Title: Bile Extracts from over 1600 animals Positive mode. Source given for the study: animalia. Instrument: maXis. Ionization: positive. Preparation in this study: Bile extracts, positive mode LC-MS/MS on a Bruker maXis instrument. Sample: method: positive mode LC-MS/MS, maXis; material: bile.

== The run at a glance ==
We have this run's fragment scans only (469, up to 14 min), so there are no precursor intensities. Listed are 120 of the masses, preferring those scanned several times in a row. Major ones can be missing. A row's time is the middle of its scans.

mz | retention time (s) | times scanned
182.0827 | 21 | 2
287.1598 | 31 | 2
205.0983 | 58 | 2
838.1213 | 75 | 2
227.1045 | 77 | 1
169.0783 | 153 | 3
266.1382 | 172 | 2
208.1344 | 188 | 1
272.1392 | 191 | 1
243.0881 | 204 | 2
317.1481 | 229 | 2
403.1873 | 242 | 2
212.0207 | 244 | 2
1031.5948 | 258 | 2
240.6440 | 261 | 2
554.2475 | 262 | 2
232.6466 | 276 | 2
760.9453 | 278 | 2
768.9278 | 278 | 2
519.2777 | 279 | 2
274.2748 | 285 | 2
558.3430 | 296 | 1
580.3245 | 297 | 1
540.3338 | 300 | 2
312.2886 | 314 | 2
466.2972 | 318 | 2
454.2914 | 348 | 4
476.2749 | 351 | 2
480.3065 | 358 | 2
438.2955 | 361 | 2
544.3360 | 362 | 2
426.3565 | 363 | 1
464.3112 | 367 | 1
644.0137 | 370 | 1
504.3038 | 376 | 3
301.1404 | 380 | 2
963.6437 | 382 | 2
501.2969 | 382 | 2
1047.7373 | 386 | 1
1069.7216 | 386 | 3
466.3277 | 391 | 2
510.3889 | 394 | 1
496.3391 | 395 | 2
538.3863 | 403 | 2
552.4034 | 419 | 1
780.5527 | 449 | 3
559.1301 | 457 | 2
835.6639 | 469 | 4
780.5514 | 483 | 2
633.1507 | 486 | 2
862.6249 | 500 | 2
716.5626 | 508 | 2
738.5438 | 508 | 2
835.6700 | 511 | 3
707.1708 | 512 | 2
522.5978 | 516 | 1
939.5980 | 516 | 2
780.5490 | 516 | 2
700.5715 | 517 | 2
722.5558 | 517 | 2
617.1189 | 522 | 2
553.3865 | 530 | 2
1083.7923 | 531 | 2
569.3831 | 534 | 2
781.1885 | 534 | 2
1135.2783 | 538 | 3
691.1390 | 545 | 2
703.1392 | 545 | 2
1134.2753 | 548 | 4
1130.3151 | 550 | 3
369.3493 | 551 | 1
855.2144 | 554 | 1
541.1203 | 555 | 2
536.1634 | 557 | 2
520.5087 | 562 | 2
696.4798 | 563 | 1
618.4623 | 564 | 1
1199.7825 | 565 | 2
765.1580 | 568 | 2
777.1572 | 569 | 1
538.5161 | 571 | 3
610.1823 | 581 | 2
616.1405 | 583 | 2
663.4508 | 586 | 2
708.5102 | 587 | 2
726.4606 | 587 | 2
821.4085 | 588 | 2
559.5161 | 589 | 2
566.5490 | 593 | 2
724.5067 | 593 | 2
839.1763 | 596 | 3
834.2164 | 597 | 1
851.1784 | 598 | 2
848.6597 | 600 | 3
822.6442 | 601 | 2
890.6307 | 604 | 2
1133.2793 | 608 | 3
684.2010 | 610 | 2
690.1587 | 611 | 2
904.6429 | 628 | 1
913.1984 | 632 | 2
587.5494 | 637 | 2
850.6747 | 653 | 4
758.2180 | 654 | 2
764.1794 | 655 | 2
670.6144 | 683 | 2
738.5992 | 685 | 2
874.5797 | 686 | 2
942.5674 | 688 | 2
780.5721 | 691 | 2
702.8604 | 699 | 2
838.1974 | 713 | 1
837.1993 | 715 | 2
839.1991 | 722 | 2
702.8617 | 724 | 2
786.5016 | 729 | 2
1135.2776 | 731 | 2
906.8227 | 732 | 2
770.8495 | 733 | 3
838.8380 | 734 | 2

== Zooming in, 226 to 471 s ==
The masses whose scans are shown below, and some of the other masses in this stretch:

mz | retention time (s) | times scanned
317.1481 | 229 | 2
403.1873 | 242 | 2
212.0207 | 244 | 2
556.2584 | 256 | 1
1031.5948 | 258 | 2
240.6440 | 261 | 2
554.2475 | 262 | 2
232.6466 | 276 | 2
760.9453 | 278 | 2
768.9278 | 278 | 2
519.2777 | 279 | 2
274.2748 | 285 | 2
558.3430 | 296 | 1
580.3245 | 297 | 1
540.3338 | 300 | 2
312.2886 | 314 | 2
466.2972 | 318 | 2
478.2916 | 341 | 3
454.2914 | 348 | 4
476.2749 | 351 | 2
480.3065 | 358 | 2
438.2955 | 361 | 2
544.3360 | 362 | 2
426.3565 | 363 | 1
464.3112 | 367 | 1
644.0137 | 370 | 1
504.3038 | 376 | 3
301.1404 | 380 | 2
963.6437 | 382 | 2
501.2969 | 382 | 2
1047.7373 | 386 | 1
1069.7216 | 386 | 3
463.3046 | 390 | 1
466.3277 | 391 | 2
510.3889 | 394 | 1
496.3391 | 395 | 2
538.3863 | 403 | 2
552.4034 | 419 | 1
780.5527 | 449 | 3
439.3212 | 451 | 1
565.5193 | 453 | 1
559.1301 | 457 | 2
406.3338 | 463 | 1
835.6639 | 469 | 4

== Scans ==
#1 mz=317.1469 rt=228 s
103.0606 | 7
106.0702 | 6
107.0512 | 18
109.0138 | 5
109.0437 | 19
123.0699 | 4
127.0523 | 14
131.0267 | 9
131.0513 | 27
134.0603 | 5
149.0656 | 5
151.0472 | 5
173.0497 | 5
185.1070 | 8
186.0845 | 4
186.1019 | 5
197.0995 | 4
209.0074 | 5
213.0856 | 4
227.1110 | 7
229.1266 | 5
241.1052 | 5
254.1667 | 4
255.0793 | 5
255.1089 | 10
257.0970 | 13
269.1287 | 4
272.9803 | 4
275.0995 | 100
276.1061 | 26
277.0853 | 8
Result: Tentative composition C17H21N2O4+. This scan alone may not settle the call. Some main peaks are unassigned, so the spectrum may be mixed.

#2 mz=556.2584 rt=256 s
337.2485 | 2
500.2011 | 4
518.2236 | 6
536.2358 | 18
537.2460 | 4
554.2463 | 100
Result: Ranked ion formulas (unconfirmed): C23H42NO14+, score 0.17.

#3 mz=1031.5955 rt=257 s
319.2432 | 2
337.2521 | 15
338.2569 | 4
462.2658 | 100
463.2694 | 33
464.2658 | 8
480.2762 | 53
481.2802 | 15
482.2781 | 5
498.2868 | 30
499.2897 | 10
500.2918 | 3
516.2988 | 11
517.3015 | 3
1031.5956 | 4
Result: The ion is C52H91N2O14S2+.

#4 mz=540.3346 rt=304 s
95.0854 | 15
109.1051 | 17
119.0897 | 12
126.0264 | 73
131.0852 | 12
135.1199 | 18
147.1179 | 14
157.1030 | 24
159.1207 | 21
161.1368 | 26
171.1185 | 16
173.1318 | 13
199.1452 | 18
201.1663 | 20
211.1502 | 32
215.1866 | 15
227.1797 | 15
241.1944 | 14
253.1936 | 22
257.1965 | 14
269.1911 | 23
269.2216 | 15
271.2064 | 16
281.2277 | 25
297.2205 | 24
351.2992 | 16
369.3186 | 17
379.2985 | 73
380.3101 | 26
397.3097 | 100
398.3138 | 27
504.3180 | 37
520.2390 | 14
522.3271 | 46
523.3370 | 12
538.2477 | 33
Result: The ion is C29H50NO6S+. Likely class: Steroids and steroid derivatives.

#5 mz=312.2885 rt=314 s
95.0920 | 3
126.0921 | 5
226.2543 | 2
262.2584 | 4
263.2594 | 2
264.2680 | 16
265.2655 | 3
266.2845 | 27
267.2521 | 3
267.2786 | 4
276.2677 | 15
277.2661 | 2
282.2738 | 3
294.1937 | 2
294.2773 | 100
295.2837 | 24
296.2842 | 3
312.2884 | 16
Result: The ion is C19H38NO2+.

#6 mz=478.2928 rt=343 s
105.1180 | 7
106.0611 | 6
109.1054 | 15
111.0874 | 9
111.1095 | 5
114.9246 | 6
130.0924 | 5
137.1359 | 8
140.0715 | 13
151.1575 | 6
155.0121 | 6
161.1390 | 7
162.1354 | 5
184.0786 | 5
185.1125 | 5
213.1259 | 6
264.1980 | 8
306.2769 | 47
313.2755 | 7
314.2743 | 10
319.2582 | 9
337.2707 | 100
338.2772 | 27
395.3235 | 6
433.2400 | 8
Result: The ion is C23H45NO7P+. Likely class: Glycerophospholipids.

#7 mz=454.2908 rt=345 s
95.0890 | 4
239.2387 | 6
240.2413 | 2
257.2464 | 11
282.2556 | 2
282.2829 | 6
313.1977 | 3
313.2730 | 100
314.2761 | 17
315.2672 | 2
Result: Assigned ions: 313.2730 C19H37O3+, 282.2829 C18H36NO+, 257.2464 C16H33O2+, 239.2387 C16H31O+. LPE 16:0, C21H44NO7P, [M+H]+; lysophosphatidylethanolamine by its class-specific fragments.

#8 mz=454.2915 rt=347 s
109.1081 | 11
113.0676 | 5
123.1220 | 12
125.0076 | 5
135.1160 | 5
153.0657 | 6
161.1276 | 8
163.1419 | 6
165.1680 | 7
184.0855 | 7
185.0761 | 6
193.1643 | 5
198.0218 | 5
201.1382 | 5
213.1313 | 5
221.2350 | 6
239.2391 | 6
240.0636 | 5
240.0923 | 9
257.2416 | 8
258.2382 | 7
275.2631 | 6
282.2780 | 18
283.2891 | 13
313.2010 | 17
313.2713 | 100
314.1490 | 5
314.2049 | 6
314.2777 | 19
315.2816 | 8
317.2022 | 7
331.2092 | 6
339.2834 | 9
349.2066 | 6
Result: Fragments are those of a lysophosphatidylethanolamine. Mass fits LPE 16:0, C21H44NO7P, as [M+H]+.

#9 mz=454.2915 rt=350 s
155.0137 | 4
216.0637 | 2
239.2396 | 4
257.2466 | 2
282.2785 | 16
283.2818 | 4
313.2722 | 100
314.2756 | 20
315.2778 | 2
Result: Level 3: LPE 16:0 | C21H44NO7P | [M+H]+.

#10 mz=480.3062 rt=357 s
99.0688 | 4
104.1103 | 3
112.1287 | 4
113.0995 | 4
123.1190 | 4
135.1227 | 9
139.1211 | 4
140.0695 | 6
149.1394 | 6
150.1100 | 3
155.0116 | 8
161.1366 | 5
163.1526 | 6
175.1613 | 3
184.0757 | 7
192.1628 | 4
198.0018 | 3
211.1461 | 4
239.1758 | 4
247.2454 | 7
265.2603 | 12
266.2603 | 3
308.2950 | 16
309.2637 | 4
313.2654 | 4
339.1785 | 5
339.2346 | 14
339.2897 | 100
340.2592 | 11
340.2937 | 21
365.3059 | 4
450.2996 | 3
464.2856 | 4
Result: The ion is C23H47NO7P+.

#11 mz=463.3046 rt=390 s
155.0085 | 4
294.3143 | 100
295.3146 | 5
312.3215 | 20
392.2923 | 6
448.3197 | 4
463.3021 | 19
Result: The ion is C25H44NaO6+. This ion alone may not settle the call.

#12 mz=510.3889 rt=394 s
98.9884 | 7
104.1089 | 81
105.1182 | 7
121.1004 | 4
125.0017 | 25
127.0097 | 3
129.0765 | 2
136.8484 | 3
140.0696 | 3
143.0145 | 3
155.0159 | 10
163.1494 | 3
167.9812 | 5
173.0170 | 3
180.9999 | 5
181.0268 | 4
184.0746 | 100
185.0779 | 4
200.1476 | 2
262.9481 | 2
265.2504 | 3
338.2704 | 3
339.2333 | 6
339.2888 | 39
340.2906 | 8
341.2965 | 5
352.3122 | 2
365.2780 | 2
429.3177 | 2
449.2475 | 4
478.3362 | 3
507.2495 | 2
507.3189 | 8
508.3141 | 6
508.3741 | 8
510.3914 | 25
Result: Assigned ions: 339.2333 C16H36O5P+, 125.0017 C2H6O4P+, 104.1089 C5H14NO+. Likely the lipid LPC O-18:0 (C26H56NO6P, [M+H]+).

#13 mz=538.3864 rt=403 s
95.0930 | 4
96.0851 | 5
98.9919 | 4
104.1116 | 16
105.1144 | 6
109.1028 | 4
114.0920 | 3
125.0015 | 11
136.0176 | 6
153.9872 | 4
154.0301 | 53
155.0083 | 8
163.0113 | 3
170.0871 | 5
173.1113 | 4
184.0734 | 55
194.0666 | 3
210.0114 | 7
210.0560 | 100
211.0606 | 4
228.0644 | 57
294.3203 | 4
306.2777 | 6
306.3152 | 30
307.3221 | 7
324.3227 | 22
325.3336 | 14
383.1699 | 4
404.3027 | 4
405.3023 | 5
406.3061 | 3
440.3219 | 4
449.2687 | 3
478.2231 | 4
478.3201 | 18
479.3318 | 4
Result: Ion C27H57NO7P+, likely [M+H]+ of C27H56NO7P; structure open.

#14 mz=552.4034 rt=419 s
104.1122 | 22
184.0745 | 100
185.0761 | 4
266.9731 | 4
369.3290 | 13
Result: Ion C28H59NO7P+, likely [M+H]+ of C28H58NO7P; structure open. Likely class: Glycerophospholipids.

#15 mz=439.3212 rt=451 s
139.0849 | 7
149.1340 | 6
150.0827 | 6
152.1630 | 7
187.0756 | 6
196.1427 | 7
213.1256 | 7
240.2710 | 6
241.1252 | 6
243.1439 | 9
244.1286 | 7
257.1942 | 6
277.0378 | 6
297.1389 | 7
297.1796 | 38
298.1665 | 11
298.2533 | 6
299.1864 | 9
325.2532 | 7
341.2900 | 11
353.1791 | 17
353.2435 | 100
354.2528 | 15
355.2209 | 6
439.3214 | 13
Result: Tentative composition C29H43O3+. This scan alone may not settle the call. Some main peaks are unassigned, so the spectrum may be mixed.

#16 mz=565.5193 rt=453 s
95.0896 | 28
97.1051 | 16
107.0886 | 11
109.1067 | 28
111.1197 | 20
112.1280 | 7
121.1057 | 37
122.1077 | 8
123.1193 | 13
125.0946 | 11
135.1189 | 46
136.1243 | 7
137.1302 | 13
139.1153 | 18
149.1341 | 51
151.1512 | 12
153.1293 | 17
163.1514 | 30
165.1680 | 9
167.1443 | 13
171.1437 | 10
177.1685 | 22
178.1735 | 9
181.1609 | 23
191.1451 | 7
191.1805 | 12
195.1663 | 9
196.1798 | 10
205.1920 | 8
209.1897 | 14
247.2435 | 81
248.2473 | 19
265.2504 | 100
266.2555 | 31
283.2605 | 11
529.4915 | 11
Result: The ion is C36H69O4+. Likely class: Fatty Acyls. This scan alone may not settle the call.

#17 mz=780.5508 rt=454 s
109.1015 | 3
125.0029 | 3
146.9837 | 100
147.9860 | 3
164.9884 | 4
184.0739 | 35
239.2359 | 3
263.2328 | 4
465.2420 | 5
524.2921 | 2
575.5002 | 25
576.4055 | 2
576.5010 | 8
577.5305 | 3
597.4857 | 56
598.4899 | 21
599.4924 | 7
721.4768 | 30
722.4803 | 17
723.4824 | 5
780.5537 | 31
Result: A weak lead: PC 36:5, C44H78NO8P, [M+H]+.

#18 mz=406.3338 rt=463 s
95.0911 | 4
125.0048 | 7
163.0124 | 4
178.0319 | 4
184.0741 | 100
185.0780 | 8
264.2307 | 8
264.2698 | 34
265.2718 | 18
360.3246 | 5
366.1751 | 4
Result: Ranked ion formulas (unconfirmed): C25H44NO3+, score 0.68. Top candidate: [M+H]+ of C25H43NO3. Under C25H44NO3+: fragments: 360.3246 C24H42NO+, 264.2698 C18H34N+, 264.2307 C17H30NO+.

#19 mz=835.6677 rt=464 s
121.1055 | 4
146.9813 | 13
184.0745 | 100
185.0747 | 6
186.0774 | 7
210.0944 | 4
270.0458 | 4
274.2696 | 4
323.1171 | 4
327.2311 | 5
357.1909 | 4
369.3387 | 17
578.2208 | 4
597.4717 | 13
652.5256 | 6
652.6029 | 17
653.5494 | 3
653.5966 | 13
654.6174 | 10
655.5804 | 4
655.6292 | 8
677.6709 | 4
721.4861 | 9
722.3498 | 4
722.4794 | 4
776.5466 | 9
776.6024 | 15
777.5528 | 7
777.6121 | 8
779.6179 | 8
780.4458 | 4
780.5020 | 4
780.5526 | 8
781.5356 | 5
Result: Ion C49H92N2O6P+, likely [M+H]+ of C49H91N2O6P; structure open. Likely class: Sphingolipids.

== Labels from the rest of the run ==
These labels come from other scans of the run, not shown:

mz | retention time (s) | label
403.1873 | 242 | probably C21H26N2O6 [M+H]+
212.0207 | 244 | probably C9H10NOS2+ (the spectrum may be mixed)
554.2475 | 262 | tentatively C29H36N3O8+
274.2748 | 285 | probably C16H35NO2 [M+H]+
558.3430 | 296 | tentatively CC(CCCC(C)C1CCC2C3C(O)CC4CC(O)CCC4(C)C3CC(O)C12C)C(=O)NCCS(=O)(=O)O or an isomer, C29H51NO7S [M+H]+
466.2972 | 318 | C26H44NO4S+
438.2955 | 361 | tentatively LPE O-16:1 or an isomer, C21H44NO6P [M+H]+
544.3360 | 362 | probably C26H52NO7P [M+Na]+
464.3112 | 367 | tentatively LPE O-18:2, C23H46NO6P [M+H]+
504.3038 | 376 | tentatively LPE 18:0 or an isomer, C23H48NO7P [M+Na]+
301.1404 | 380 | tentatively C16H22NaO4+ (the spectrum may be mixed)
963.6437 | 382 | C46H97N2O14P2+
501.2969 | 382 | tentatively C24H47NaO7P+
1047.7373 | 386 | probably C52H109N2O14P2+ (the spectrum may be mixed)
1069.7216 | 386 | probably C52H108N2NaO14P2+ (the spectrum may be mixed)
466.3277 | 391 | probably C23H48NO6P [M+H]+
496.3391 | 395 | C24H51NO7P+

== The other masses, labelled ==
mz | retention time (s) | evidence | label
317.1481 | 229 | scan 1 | tentatively C17H21N2O4+ (the spectrum may be mixed)
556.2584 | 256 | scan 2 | unknown
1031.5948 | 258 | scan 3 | C52H91N2O14S2+
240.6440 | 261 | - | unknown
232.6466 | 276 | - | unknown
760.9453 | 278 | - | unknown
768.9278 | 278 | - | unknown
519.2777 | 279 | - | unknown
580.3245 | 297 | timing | probably [M+Na]+ of the molecule that gives 558.3430 (C29H51NO7S)
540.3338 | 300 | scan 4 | C29H50NO6S+
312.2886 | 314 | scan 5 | C19H38NO2+
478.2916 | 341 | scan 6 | C23H45NO7P+
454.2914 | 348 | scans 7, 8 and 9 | LPE 16:0, C21H44NO7P [M+H]+
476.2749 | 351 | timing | probably [M+Na]+ of the molecule that gives 454.2914 (LPE 16:0)
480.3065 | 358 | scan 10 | C23H47NO7P+
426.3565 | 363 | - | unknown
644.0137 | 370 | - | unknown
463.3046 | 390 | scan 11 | probably C25H44NaO6+
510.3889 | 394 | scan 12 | likely LPC O-18:0, C26H56NO6P [M+H]+
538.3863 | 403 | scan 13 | probably C27H56NO7P [M+H]+
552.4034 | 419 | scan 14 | probably C28H58NO7P [M+H]+
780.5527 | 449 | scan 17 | tentatively PC 36:5, C44H78NO8P [M+H]+
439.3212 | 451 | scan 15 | tentatively C29H43O3+ (the spectrum may be mixed)
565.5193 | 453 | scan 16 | probably C36H69O4+
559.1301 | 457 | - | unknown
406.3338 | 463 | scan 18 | unknown
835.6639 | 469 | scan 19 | probably C49H91N2O6P [M+H]+

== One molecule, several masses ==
- At 296 s, 2 masses probably come from one molecule, tentatively CC(CCCC(C)C1CCC2C3C(O)CC4CC(O)CCC4(C)C3CC(O)C12C)C(=O)NCCS(=O)(=O)O or an isomer (C29H51NO7S): 558.3430 [M+H]+ and 580.3245 [M+Na]+.
- At 348 s, 2 masses probably come from one molecule, LPE 16:0 (C21H44NO7P): 454.2914 [M+H]+ and 476.2749 [M+Na]+.